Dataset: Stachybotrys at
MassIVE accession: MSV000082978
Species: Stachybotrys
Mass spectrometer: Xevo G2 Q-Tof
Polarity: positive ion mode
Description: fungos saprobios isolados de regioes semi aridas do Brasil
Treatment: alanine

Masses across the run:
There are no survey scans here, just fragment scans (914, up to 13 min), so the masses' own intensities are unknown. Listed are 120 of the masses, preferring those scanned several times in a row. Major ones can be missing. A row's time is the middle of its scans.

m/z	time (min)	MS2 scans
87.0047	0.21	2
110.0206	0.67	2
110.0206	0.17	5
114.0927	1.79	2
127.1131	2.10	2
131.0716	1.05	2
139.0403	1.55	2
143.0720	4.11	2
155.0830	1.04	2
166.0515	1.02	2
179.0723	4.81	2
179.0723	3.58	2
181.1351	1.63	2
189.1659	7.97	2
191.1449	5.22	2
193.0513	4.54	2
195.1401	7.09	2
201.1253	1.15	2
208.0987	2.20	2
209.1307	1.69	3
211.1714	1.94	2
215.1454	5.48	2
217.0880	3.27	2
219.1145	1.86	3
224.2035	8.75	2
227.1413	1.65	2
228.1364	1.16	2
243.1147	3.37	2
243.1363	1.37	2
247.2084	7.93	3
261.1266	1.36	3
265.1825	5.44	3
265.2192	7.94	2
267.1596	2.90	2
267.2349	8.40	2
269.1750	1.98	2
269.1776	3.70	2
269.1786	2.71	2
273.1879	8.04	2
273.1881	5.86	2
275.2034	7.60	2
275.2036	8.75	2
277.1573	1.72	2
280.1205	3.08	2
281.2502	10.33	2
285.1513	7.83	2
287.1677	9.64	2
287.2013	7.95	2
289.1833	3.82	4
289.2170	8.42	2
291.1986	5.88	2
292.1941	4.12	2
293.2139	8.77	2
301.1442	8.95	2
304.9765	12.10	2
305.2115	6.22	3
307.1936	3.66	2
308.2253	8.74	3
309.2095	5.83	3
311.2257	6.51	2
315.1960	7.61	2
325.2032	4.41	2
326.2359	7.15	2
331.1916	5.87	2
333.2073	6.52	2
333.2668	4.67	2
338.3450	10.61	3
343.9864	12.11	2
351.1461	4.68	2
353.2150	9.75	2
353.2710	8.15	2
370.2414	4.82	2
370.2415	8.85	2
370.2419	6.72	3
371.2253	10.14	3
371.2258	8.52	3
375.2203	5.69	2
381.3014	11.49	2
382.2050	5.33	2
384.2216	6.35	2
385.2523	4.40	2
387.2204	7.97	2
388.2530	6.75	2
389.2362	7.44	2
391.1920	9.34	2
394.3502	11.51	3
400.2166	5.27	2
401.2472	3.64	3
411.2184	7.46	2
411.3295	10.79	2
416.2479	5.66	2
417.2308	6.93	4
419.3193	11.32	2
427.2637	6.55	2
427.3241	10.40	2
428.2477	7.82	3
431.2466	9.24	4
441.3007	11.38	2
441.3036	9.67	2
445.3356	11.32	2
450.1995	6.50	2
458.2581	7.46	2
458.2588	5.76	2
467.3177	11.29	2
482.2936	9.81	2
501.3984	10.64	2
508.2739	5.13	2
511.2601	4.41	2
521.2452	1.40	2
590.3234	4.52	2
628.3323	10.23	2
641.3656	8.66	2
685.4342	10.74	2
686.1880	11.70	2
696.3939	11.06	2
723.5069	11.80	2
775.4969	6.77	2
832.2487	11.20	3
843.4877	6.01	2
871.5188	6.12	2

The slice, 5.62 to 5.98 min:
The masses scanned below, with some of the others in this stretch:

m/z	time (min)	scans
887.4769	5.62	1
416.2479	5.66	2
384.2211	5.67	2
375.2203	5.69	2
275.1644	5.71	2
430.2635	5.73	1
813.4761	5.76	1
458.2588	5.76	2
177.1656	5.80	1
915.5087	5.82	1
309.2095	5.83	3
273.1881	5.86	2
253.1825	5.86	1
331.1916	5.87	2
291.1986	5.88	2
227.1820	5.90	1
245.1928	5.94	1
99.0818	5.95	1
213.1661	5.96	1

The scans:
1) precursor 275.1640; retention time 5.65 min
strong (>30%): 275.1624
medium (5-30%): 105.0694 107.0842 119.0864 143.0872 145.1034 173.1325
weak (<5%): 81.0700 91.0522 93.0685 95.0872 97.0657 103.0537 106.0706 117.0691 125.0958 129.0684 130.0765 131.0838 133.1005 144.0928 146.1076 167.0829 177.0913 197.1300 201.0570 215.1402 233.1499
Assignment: Best ion formula, uncertain: C15H24NaO3+. Confidence 0.84.
Peak formulas, by exact mass:
  m/z 81.0700 C6H9+ loss of C9H15NaO3
  m/z 97.0657 C6H9O+ loss of C9H15NaO2
  m/z 103.0537 C8H7+
  m/z 105.0694 C8H9+ loss of C7H15NaO3
  m/z 117.0691 C9H9+
  m/z 119.0864 C9H11+ loss of C6H13NaO3
  m/z 125.0958 C8H13O+ loss of C7H11NaO2
  m/z 130.0765 C10H10+•
  m/z 133.1005 C10H13+ loss of C5H11NaO3
  m/z 144.0928 C11H12+•
  m/z 146.1076 C11H14+•
  m/z 173.1325 C13H17+
  m/z 177.0913 C11H13O2+
  m/z 215.1402 C13H20NaO+ loss of C2H4O2
  m/z 233.1499 C13H22NaO2+ loss of C2H2O
  m/z 275.1624 precursor

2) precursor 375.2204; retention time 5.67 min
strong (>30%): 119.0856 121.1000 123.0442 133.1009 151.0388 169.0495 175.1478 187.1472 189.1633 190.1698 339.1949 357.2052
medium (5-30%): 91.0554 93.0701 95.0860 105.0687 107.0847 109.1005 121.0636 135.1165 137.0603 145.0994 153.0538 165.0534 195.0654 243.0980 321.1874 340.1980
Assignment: Likely formula C22H30O5 ([M+H]+, ion C22H31O5+). Confidence 0.87.
Peak formulas, by exact mass:
  m/z 93.0701 C7H9+
  m/z 95.0860 C7H11+
  m/z 105.0687 C8H9+
  m/z 107.0847 C8H11+
  m/z 109.1005 C8H13+
  m/z 119.0856 C9H11+
  m/z 121.0636 C8H9O+
  m/z 121.1000 C9H13+
  m/z 123.0442 C7H7O2+
  m/z 133.1009 C10H13+
  m/z 135.1165 C10H15+
  m/z 137.0603 C8H9O2+
  m/z 151.0388 C8H7O3+
  m/z 153.0538 C8H9O3+
  m/z 165.0534 C9H9O3+
  m/z 169.0495 C8H9O4+
  m/z 175.1478 C13H19+
  m/z 187.1472 C14H19+ loss of C8H12O5
  m/z 189.1633 C14H21+ loss of C8H10O5
  m/z 195.0654 C10H11O4+ loss of C12H20O
  m/z 339.1949 C22H27O3+ loss of 2 H2O
  m/z 357.2052 C22H29O4+ loss of H2O

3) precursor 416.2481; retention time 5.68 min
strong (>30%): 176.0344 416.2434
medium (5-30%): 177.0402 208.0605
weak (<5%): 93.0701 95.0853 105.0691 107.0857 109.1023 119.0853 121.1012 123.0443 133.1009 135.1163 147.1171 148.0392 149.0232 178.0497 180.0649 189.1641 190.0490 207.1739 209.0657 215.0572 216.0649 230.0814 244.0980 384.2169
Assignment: Likely formula C24H33NO5 ([M+H]+, ion C24H34NO5+). Confidence 0.91.
Possible structures for C24H33NO5 [M+H]+ (probability):
  COC1NC(=O)c2cc(O)c3c(c21)OC1(C3)C(C)CCC2C(C)(C)C(O)CCC21C (in silico), p=13%
  COC1NC(=O)c2cc(O)c3c(c21)OC12CCC(O)C(C)(C)C1CCC(C)C2(C)C3, p=5%
  something else, p=82%
Peak formulas, by exact mass:
  m/z 93.0701 C7H9+
  m/z 95.0853 C7H11+
  m/z 107.0857 C8H11+
  m/z 119.0853 C9H11+
  m/z 123.0443 C7H7O2+
  m/z 133.1009 C10H13+
  m/z 135.1163 C10H15+
  m/z 147.1171 C11H15+
  m/z 148.0392 C8H6NO2+
  m/z 149.0232 C8H5O3+
  m/z 176.0344 C9H6NO3+
  m/z 178.0497 C9H8NO3+
  m/z 180.0649 C9H10NO3+
  m/z 189.1641 C14H21+
  m/z 190.0490 C10H8NO3+
  m/z 207.1739 C14H23O+
  m/z 208.0605 C10H10NO4+
  m/z 216.0649 C12H10NO3+
  m/z 230.0814 C13H12NO3+ loss of C11H22O2
  m/z 384.2169 C23H30NO4+ loss of CH4O
  m/z 416.2434 precursor

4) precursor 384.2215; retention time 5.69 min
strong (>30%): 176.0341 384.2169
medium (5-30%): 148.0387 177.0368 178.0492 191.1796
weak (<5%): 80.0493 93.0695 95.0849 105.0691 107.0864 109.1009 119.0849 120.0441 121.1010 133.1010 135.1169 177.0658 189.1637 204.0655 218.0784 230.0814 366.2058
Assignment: Likely formula C23H29NO4 ([M+H]+, ion C23H30NO4+). Confidence 0.94. Class: Isoindoles and derivatives.
Possible structures (probability):
  CC1CCC2C(C)(C)C(O)CCC2(C)C12Cc1c(O)cc3c(c1O2)C=NC3=O as [M+H]+ (in silico), p=9%
  Chartarlactam J, CC1CCC2C(C)(C)C(O)C(O)CC2(C)C12Cc1c(O)cc3c(c1O2)CN=C3O as [M+H-H2O]+, p=7%
  something else, p=84%
Peak formulas, by exact mass:
  m/z 120.0441 C7H6NO+
  m/z 148.0387 C8H6NO2+
  m/z 176.0341 C9H6NO3+
  m/z 178.0492 C9H8NO3+
  m/z 191.1796 C14H23+ loss of C9H7NO4
  m/z 366.2058 C23H28NO3+ loss of H2O
  m/z 384.2169 precursor

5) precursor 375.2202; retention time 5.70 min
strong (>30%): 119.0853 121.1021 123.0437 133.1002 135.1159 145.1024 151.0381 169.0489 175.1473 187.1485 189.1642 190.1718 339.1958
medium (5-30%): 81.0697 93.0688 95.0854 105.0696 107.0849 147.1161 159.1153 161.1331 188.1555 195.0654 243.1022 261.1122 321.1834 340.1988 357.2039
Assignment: Likely formula C22H30O5 ([M+H]+, ion C22H31O5+). Confidence 0.87.
Peak formulas, by exact mass:
  m/z 81.0697 C6H9+
  m/z 93.0688 C7H9+
  m/z 95.0854 C7H11+
  m/z 105.0696 C8H9+
  m/z 107.0849 C8H11+
  m/z 119.0853 C9H11+
  m/z 123.0437 C7H7O2+
  m/z 133.1002 C10H13+
  m/z 135.1159 C10H15+
  m/z 147.1161 C11H15+
  m/z 151.0381 C8H7O3+
  m/z 161.1331 C12H17+
  m/z 169.0489 C8H9O4+
  m/z 175.1473 C13H19+
  m/z 187.1485 C14H19+ loss of C8H12O5
  m/z 188.1555 C14H20+•
  m/z 189.1642 C14H21+ loss of C8H10O5
  m/z 190.1718 C14H22+•
  m/z 195.0654 C10H11O4+ loss of C12H20O
  m/z 243.1022 C15H15O3+ loss of C7H16O2
  m/z 261.1122 C15H17O4+ loss of C7H14O
  m/z 321.1834 C22H25O2+ loss of 3 H2O
  m/z 339.1958 C22H27O3+ loss of 2 H2O
  m/z 357.2039 C22H29O4+ loss of H2O

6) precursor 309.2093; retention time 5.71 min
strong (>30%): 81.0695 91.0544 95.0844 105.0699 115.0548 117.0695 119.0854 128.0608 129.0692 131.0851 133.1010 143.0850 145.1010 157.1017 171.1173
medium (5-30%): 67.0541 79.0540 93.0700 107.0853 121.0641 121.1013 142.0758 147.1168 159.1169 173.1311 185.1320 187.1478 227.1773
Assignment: Best ion formula, uncertain: C18H29O4+. Confidence 0.63.
Peak formulas, by exact mass:
  m/z 67.0541 C5H7+
  m/z 79.0540 C6H7+
  m/z 81.0695 C6H9+
  m/z 91.0544 C7H7+
  m/z 93.0700 C7H9+
  m/z 95.0844 C7H11+
  m/z 105.0699 C8H9+
  m/z 107.0853 C8H11+
  m/z 115.0548 C9H7+
  m/z 117.0695 C9H9+ loss of C9H20O4
  m/z 119.0854 C9H11+ loss of C9H18O4
  m/z 121.0641 C8H9O+ loss of C10H20O3
  m/z 121.1013 C9H13+ loss of C9H16O4
  m/z 128.0608 C10H8+•
  m/z 129.0692 C10H9+
  m/z 131.0851 C10H11+ loss of C8H18O4
  m/z 133.1010 C10H13+ loss of C8H16O4
  m/z 143.0850 C11H11+
  m/z 145.1010 C11H13+ loss of C7H16O4
  m/z 147.1168 C11H15+ loss of C7H14O4
  m/z 157.1017 C12H13+
  m/z 159.1169 C12H15+ loss of C6H14O4
  m/z 173.1311 C13H17+ loss of C5H12O4
  m/z 187.1478 C14H19+ loss of C4H10O4

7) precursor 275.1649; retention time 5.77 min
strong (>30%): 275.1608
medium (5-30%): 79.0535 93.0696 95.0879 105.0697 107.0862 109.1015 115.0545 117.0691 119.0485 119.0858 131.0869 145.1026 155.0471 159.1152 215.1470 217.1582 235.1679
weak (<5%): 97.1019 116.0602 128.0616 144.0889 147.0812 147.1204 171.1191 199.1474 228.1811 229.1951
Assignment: Likely formula C15H24O3 ([M+Na]+, ion C15H24NaO3+). Another ion of the same compound would help confirm this. Confidence 0.71.
Peak formulas, by exact mass:
  m/z 79.0535 C6H7+ loss of C9H17NaO3
  m/z 93.0696 C7H9+ loss of C8H15NaO3
  m/z 97.1019 C7H13+ loss of C8H11NaO3
  m/z 105.0697 C8H9+ loss of C7H15NaO3
  m/z 107.0862 C8H11+ loss of C7H13NaO3
  m/z 109.1015 C8H13+ loss of C7H11NaO3
  m/z 115.0545 C9H7+
  m/z 117.0691 C9H9+
  m/z 119.0485 C8H7O+
  m/z 119.0858 C9H11+ loss of C6H13NaO3
  m/z 128.0616 C10H8+•
  m/z 147.0812 C10H11O+
  m/z 199.1474 C15H19+
  m/z 217.1582 C15H21O+
  m/z 275.1608 precursor

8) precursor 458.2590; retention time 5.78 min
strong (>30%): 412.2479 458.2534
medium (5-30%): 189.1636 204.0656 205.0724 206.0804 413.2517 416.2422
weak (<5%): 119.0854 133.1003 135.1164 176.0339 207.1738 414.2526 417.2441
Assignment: Tentatively CC(C(=O)O)N1Cc2c(cc(O)c3c2OC2(C3)C(C)CCC3C(C)(C)C(O)CCC32C)C1=O or a related isomer (C26H35NO6, [M+H]+). Confidence 0.52. Class: Carboxylic acids and derivatives.
Possible structures for C26H35NO6 [M+H]+ (probability):
  CC(C(=O)O)N1Cc2c(cc(O)c3c2OC2(C3)C(C)CCC3C(C)(C)C(O)CCC32C)C1=O, p=40%
  something else, p=60%
Peak formulas, by exact mass:
  m/z 135.1164 C10H15+
  m/z 189.1636 C14H21+
  m/z 204.0656 C11H10NO3+
  m/z 205.0724 C11H11NO3+•
  m/z 206.0804 C11H12NO3+
  m/z 412.2479 C25H34NO4+ loss of CH2O2
  m/z 416.2422 C24H34NO5+ loss of C2H2O
  m/z 458.2534 precursor

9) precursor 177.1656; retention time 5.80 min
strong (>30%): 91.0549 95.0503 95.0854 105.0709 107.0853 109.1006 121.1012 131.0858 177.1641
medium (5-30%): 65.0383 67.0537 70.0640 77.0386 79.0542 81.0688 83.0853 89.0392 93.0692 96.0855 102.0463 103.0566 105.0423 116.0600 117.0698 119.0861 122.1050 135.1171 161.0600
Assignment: Composition C13H21+; not identified further. Confidence 0.99.
Peak formulas, by exact mass:
  m/z 65.0383 C5H5+ loss of C8H16
  m/z 67.0537 C5H7+ loss of C8H14
  m/z 77.0386 C6H5+ loss of C7H16
  m/z 79.0542 C6H7+ loss of C7H14
  m/z 81.0688 C6H9+ loss of C7H12
  m/z 83.0853 C6H11+ loss of C7H10
  m/z 91.0549 C7H7+ loss of C6H14
  m/z 93.0692 C7H9+ loss of C6H12
  m/z 95.0854 C7H11+ loss of C6H10
  m/z 107.0853 C8H11+ loss of C5H10
  m/z 109.1006 C8H13+ loss of C5H8
  m/z 119.0861 C9H11+ loss of C4H10
  m/z 121.1012 C9H13+ loss of C4H8
  m/z 135.1171 C10H15+ loss of C3H6
  m/z 177.1641 precursor

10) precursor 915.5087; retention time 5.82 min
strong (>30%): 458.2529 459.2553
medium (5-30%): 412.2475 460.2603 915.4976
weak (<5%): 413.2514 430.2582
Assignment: Appears at about the same time as scan 8, and together they fit one molecule, C26H35NO6, as [M+H]+ there and [2M+H]+ here. Tentatively CC(C(=O)O)N1Cc2c(cc(O)c3c2OC2(C3)C(C)CCC3C(C)(C)C(O)CCC32C)C1=O or a related isomer (C26H35NO6, [2M+H]+). Another ion of the same compound would help confirm this. Confidence 0.51.
Peak formulas, by exact mass:
  m/z 412.2475 C25H34NO4+
  m/z 430.2582 C25H36NO5+
  m/z 458.2529 C26H36NO6+
  m/z 915.4976 precursor

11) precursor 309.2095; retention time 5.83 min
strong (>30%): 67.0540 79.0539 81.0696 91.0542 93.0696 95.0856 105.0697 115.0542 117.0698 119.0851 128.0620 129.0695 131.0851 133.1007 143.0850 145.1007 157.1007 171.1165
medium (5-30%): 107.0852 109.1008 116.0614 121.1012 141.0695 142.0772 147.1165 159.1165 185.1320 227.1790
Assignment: Best ion formula, uncertain: C18H29O4+. Confidence 0.63.
Peak formulas, by exact mass:
  m/z 67.0540 C5H7+
  m/z 79.0539 C6H7+
  m/z 81.0696 C6H9+
  m/z 91.0542 C7H7+
  m/z 93.0696 C7H9+
  m/z 95.0856 C7H11+
  m/z 105.0697 C8H9+
  m/z 107.0852 C8H11+
  m/z 109.1008 C8H13+
  m/z 115.0542 C9H7+
  m/z 116.0614 C9H8+•
  m/z 117.0698 C9H9+ loss of C9H20O4
  m/z 119.0851 C9H11+ loss of C9H18O4
  m/z 121.1012 C9H13+ loss of C9H16O4
  m/z 128.0620 C10H8+•
  m/z 129.0695 C10H9+
  m/z 131.0851 C10H11+ loss of C8H18O4
  m/z 133.1007 C10H13+ loss of C8H16O4
  m/z 141.0695 C11H9+
  m/z 142.0772 C11H10+•
  m/z 143.0850 C11H11+
  m/z 145.1007 C11H13+ loss of C7H16O4
  m/z 147.1165 C11H15+ loss of C7H14O4
  m/z 157.1007 C12H13+
  m/z 159.1165 C12H15+ loss of C6H14O4
  m/z 227.1790 C17H23+

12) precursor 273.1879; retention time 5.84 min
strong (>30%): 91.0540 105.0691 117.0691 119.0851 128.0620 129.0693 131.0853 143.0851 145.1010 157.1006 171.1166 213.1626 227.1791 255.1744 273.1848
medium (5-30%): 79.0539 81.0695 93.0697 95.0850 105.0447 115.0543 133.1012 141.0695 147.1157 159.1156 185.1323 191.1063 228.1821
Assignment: Composition C18H25O2+; not identified further. Confidence 0.99.
Peak formulas, by exact mass:
  m/z 79.0539 C6H7+ loss of C12H18O2
  m/z 81.0695 C6H9+ loss of C12H16O2
  m/z 91.0540 C7H7+ loss of C11H18O2
  m/z 93.0697 C7H9+ loss of C11H16O2
  m/z 95.0850 C7H11+ loss of C11H14O2
  m/z 105.0691 C8H9+ loss of C10H16O2
  m/z 115.0543 C9H7+ loss of C9H18O2
  m/z 117.0691 C9H9+ loss of C9H16O2
  m/z 119.0851 C9H11+ loss of C9H14O2
  m/z 128.0620 C10H8+•
  m/z 129.0693 C10H9+ loss of C8H16O2
  m/z 131.0853 C10H11+ loss of C8H14O2
  m/z 133.1012 C10H13+ loss of C8H12O2
  m/z 141.0695 C11H9+ loss of C7H16O2
  m/z 143.0851 C11H11+ loss of C7H14O2
  m/z 145.1010 C11H13+ loss of C7H12O2
  m/z 147.1157 C11H15+ loss of C7H10O2
  m/z 157.1006 C12H13+ loss of C6H12O2
  m/z 159.1156 C12H15+ loss of C6H10O2
  m/z 171.1166 C13H15+ loss of C5H10O2
  m/z 185.1323 C14H17+ loss of C4H8O2
  m/z 191.1063 C12H15O2+ loss of C6H10
  m/z 213.1626 C16H21+ loss of C2H4O2
  m/z 227.1791 C17H23+ loss of CH2O2
  m/z 255.1744 C18H23O+ loss of H2O
  m/z 273.1848 precursor

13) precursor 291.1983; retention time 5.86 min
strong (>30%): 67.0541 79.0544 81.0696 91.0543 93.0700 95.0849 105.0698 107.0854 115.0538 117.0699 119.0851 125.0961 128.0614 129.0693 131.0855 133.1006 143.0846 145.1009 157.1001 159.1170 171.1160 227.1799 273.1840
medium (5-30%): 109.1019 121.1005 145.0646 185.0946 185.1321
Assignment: Composition C18H27O3+; not identified further. Confidence 1.00.
Peak formulas, by exact mass:
  m/z 67.0541 C5H7+
  m/z 79.0544 C6H7+
  m/z 81.0696 C6H9+
  m/z 91.0543 C7H7+
  m/z 93.0700 C7H9+ loss of C11H18O3
  m/z 95.0849 C7H11+ loss of C11H16O3
  m/z 105.0698 C8H9+ loss of C10H18O3
  m/z 107.0854 C8H11+ loss of C10H16O3
  m/z 109.1019 C8H13+ loss of C10H14O3
  m/z 115.0538 C9H7+ loss of C9H20O3
  m/z 117.0699 C9H9+ loss of C9H18O3
  m/z 119.0851 C9H11+ loss of C9H16O3
  m/z 121.1005 C9H13+ loss of C9H14O3
  m/z 125.0961 C8H13O+ loss of C10H14O2
  m/z 128.0614 C10H8+•
  m/z 129.0693 C10H9+ loss of C8H18O3
  m/z 131.0855 C10H11+ loss of C8H16O3
  m/z 133.1006 C10H13+ loss of C8H14O3
  m/z 143.0846 C11H11+ loss of C7H16O3
  m/z 145.0646 C10H9O+ loss of C8H18O2
  m/z 145.1009 C11H13+ loss of C7H14O3
  m/z 157.1001 C12H13+ loss of C6H14O3
  m/z 159.1170 C12H15+ loss of C6H12O3
  m/z 171.1160 C13H15+ loss of C5H12O3
  m/z 185.1321 C14H17+ loss of C4H10O3
  m/z 227.1799 C17H23+ loss of CH2O2 + H2O
  m/z 273.1840 C18H25O2+ loss of H2O

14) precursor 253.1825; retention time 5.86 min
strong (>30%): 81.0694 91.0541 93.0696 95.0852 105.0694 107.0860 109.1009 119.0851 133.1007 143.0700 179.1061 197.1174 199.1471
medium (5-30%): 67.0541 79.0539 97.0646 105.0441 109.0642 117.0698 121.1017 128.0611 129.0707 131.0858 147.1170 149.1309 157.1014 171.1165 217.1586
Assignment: Composition C15H25O3+; not identified further. Confidence 1.00.
Peak formulas, by exact mass:
  m/z 67.0541 C5H7+ loss of C10H18O3
  m/z 79.0539 C6H7+ loss of C9H18O3
  m/z 81.0694 C6H9+ loss of C9H16O3
  m/z 91.0541 C7H7+ loss of C8H18O3
  m/z 93.0696 C7H9+ loss of C8H16O3
  m/z 95.0852 C7H11+ loss of C8H14O3
  m/z 97.0646 C6H9O+ loss of C9H16O2
  m/z 105.0694 C8H9+ loss of C7H16O3
  m/z 107.0860 C8H11+ loss of C7H14O3
  m/z 109.0642 C7H9O+ loss of C8H16O2
  m/z 109.1009 C8H13+ loss of C7H12O3
  m/z 117.0698 C9H9+
  m/z 119.0851 C9H11+ loss of C6H14O3
  m/z 121.1017 C9H13+ loss of C6H12O3
  m/z 128.0611 C10H8+•
  m/z 129.0707 C10H9+
  m/z 131.0858 C10H11+
  m/z 133.1007 C10H13+ loss of C5H12O3
  m/z 143.0700 C7H11O3+ loss of C8H14
  m/z 147.1170 C11H15+ loss of C4H10O3
  m/z 157.1014 C12H13+
  m/z 171.1165 C13H15+
  m/z 179.1061 C11H15O2+ loss of C4H10O
  m/z 197.1174 C11H17O3+ loss of C4H8
  m/z 199.1471 C15H19+ loss of 3 H2O
  m/z 217.1586 C15H21O+ loss of 2 H2O

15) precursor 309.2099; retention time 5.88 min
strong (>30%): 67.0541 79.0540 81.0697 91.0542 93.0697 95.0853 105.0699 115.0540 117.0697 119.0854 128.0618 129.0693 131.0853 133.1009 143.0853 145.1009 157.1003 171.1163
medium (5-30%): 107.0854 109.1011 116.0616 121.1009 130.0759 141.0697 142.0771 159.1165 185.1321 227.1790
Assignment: Best ion formula, uncertain: C18H29O4+. Confidence 0.63.
Peak formulas, by exact mass:
  m/z 67.0541 C5H7+
  m/z 79.0540 C6H7+
  m/z 81.0697 C6H9+
  m/z 91.0542 C7H7+
  m/z 93.0697 C7H9+
  m/z 95.0853 C7H11+
  m/z 105.0699 C8H9+
  m/z 107.0854 C8H11+
  m/z 109.1011 C8H13+
  m/z 115.0540 C9H7+
  m/z 116.0616 C9H8+•
  m/z 117.0697 C9H9+ loss of C9H20O4
  m/z 119.0854 C9H11+ loss of C9H18O4
  m/z 121.1009 C9H13+ loss of C9H16O4
  m/z 128.0618 C10H8+•
  m/z 129.0693 C10H9+
  m/z 131.0853 C10H11+ loss of C8H18O4
  m/z 133.1009 C10H13+ loss of C8H16O4
  m/z 141.0697 C11H9+
  m/z 142.0771 C11H10+•
  m/z 143.0853 C11H11+
  m/z 145.1009 C11H13+ loss of C7H16O4
  m/z 157.1003 C12H13+
  m/z 159.1165 C12H15+ loss of C6H14O4
  m/z 227.1790 C17H23+

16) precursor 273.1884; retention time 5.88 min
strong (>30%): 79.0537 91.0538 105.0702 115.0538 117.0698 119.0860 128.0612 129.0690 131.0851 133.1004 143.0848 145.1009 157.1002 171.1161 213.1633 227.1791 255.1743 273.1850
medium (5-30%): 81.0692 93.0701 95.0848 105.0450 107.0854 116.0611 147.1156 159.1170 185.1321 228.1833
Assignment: Composition C18H25O2+; not identified further. Confidence 0.99.
Peak formulas, by exact mass:
  m/z 79.0537 C6H7+ loss of C12H18O2
  m/z 81.0692 C6H9+ loss of C12H16O2
  m/z 91.0538 C7H7+ loss of C11H18O2
  m/z 93.0701 C7H9+ loss of C11H16O2
  m/z 95.0848 C7H11+ loss of C11H14O2
  m/z 105.0702 C8H9+ loss of C10H16O2
  m/z 107.0854 C8H11+ loss of C10H14O2
  m/z 115.0538 C9H7+ loss of C9H18O2
  m/z 116.0611 C9H8+•
  m/z 117.0698 C9H9+ loss of C9H16O2
  m/z 119.0860 C9H11+ loss of C9H14O2
  m/z 128.0612 C10H8+•
  m/z 129.0690 C10H9+ loss of C8H16O2
  m/z 131.0851 C10H11+ loss of C8H14O2
  m/z 133.1004 C10H13+ loss of C8H12O2
  m/z 143.0848 C11H11+ loss of C7H14O2
  m/z 145.1009 C11H13+ loss of C7H12O2
  m/z 147.1156 C11H15+ loss of C7H10O2
  m/z 157.1002 C12H13+ loss of C6H12O2
  m/z 159.1170 C12H15+ loss of C6H10O2
  m/z 171.1161 C13H15+ loss of C5H10O2
  m/z 185.1321 C14H17+ loss of C4H8O2
  m/z 213.1633 C16H21+ loss of C2H4O2
  m/z 227.1791 C17H23+ loss of CH2O2
  m/z 255.1743 C18H23O+ loss of H2O
  m/z 273.1850 precursor

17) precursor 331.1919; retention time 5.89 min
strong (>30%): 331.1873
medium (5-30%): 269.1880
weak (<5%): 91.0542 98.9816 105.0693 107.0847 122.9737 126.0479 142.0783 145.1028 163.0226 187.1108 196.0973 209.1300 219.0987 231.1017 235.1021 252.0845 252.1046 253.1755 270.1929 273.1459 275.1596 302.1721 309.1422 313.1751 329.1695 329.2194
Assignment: Best ion formula, uncertain: C18H28NaO4+. This scan alone may not settle the call. Confidence 0.83.
Possible structures for C18H28O4 [M+Na]+ (probability):
  5-O-Methylembelin, CCCCCCCCCCCC1=C(O)C(=O)C=C(OC)C1=O, p=17%
  3-dodecyl-2,5-dihydroxycyclohexa-2,5-diene-1,4-dione, CCCCCCCCCCCCC1=C(O)C(=O)C=C(O)C1=O, p=4%
  CC1C=CC2=CCCCC2C1CCC(O)CC(O)CC(=O)O, p=3%
  something else, p=76%
Peak formulas, by exact mass:
  m/z 91.0542 C7H7+
  m/z 105.0693 C8H9+
  m/z 107.0847 C8H11+
  m/z 269.1880 C17H26NaO+ loss of CH2O3
  m/z 273.1459 C15H22NaO3+ loss of C3H6O
  m/z 275.1596 C15H24NaO3+ loss of C3H4O
  m/z 313.1751 C18H26NaO3+ loss of H2O
  m/z 331.1873 precursor

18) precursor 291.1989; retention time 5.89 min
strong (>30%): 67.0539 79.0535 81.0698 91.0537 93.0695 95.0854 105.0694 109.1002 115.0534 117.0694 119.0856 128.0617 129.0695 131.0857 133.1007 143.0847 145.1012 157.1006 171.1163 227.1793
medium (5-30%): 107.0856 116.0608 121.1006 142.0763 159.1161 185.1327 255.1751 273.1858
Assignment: Composition C18H27O3+; not identified further. Confidence 1.00.
Peak formulas, by exact mass:
  m/z 67.0539 C5H7+
  m/z 79.0535 C6H7+
  m/z 81.0698 C6H9+
  m/z 91.0537 C7H7+
  m/z 93.0695 C7H9+ loss of C11H18O3
  m/z 95.0854 C7H11+ loss of C11H16O3
  m/z 105.0694 C8H9+ loss of C10H18O3
  m/z 107.0856 C8H11+ loss of C10H16O3
  m/z 109.1002 C8H13+ loss of C10H14O3
  m/z 115.0534 C9H7+ loss of C9H20O3
  m/z 116.0608 C9H8+•
  m/z 117.0694 C9H9+ loss of C9H18O3
  m/z 119.0856 C9H11+ loss of C9H16O3
  m/z 121.1006 C9H13+ loss of C9H14O3
  m/z 128.0617 C10H8+•
  m/z 129.0695 C10H9+ loss of C8H18O3
  m/z 131.0857 C10H11+ loss of C8H16O3
  m/z 133.1007 C10H13+ loss of C8H14O3
  m/z 142.0763 C11H10+•
  m/z 143.0847 C11H11+ loss of C7H16O3
  m/z 145.1012 C11H13+ loss of C7H14O3
  m/z 157.1006 C12H13+ loss of C6H14O3
  m/z 159.1161 C12H15+ loss of C6H12O3
  m/z 171.1163 C13H15+ loss of C5H12O3
  m/z 185.1327 C14H17+ loss of C4H10O3
  m/z 227.1793 C17H23+ loss of CH2O2 + H2O
  m/z 255.1751 C18H23O+ loss of 2 H2O
  m/z 273.1858 C18H25O2+ loss of H2O

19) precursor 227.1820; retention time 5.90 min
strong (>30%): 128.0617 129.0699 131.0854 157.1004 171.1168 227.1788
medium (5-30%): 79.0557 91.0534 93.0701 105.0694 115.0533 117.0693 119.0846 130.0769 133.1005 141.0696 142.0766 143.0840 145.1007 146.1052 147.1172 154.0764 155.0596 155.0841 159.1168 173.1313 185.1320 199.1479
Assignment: Composition C17H23+; not identified further. Confidence 1.00.
Peak formulas, by exact mass:
  m/z 91.0534 C7H7+ loss of C10H16
  m/z 93.0701 C7H9+ loss of C10H14
  m/z 105.0694 C8H9+ loss of C9H14
  m/z 115.0533 C9H7+ loss of C8H16
  m/z 117.0693 C9H9+ loss of C8H14
  m/z 119.0846 C9H11+ loss of C8H12
  m/z 128.0617 C10H8+•
  m/z 129.0699 C10H9+ loss of C7H14
  m/z 130.0769 C10H10+•
  m/z 131.0854 C10H11+ loss of C7H12
  m/z 133.1005 C10H13+ loss of C7H10
  m/z 141.0696 C11H9+ loss of C6H14
  m/z 142.0766 C11H10+•
  m/z 145.1007 C11H13+ loss of C6H10
  m/z 147.1172 C11H15+ loss of C6H8
  m/z 155.0841 C12H11+ loss of C5H12
  m/z 157.1004 C12H13+ loss of C5H10
  m/z 159.1168 C12H15+ loss of C5H8
  m/z 171.1168 C13H15+ loss of C4H8
  m/z 173.1313 C13H17+ loss of C4H6
  m/z 185.1320 C14H17+ loss of C3H6
  m/z 199.1479 C15H19+ loss of C2H4
  m/z 227.1788 precursor

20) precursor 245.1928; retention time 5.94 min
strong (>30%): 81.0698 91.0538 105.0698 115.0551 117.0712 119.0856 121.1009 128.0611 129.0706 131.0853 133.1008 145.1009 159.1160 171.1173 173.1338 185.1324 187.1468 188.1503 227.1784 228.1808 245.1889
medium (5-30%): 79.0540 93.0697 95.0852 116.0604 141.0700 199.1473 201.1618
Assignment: A weak lead: FA 17:4, C17H26O2, [M+H-H2O]+. Confidence 0.67.
Peak formulas, by exact mass:
  m/z 79.0540 C6H7+ loss of C11H18O
  m/z 81.0698 C6H9+ loss of C11H16O
  m/z 91.0538 C7H7+ loss of C10H18O
  m/z 93.0697 C7H9+ loss of C10H16O
  m/z 95.0852 C7H11+ loss of C10H14O
  m/z 105.0698 C8H9+ loss of C9H16O
  m/z 119.0856 C9H11+ loss of C8H14O
  m/z 121.1009 C9H13+ loss of C8H12O
  m/z 128.0611 C10H8+•
  m/z 129.0706 C10H9+ loss of C7H16O
  m/z 131.0853 C10H11+ loss of C7H14O
  m/z 133.1008 C10H13+ loss of C7H12O
  m/z 145.1009 C11H13+ loss of C6H12O
  m/z 159.1160 C12H15+ loss of C5H10O
  m/z 171.1173 C13H15+ loss of C4H10O
  m/z 185.1324 C14H17+ loss of C3H8O
  m/z 187.1468 C14H19+ loss of C3H6O
  m/z 199.1473 C15H19+ loss of C2H6O
  m/z 227.1784 C17H23+ loss of H2O
  m/z 245.1889 precursor

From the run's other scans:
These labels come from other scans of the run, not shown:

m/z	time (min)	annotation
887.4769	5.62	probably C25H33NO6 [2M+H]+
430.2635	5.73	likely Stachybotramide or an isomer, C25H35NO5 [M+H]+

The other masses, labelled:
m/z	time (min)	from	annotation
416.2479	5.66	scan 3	probably C24H33NO5 [M+H]+
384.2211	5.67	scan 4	probably C23H29NO4 [M+H]+
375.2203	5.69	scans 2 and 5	probably C22H30O5 [M+H]+
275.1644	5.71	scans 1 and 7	probably C15H24O3 [M+Na]+
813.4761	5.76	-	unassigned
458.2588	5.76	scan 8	tentatively CC(C(=O)O)N1Cc2c(cc(O)c3c2OC2(C3)C(C)CCC3C(C)(C)C(O)CCC32C)C1=O or an isomer, C26H35NO6 [M+H]+
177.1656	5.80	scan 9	C13H21+
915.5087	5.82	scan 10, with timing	probably [2M+H]+ of the molecule that gives 458.2588 (C26H35NO6)
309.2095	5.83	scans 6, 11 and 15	tentatively C18H29O4+
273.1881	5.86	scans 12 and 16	C18H25O2+
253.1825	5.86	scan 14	C15H25O3+
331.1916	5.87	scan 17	tentatively C18H28NaO4+
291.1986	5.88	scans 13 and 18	C18H27O3+
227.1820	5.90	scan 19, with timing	probably [M+H-2H2O]+ of the molecule that gives 245.1928 (tentatively FA 17:4)
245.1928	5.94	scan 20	tentatively FA 17:4, C17H26O2 [M+H-H2O]+
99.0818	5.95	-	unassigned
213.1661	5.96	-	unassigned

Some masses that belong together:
- At 5.76 min, 2 masses probably come from one molecule, tentatively CC(C(=O)O)N1Cc2c(cc(O)c3c2OC2(C3)C(C)CCC3C(C)(C)C(O)CCC32C)C1=O or an isomer (C26H35NO6): 458.2588 [M+H]+ and 915.5087 [2M+H]+.
- At 5.94 min, 2 masses probably come from one molecule, tentatively FA 17:4 (C17H26O2): 245.1928 [M+H-H2O]+ and 227.1820 [M+H-2H2O]+.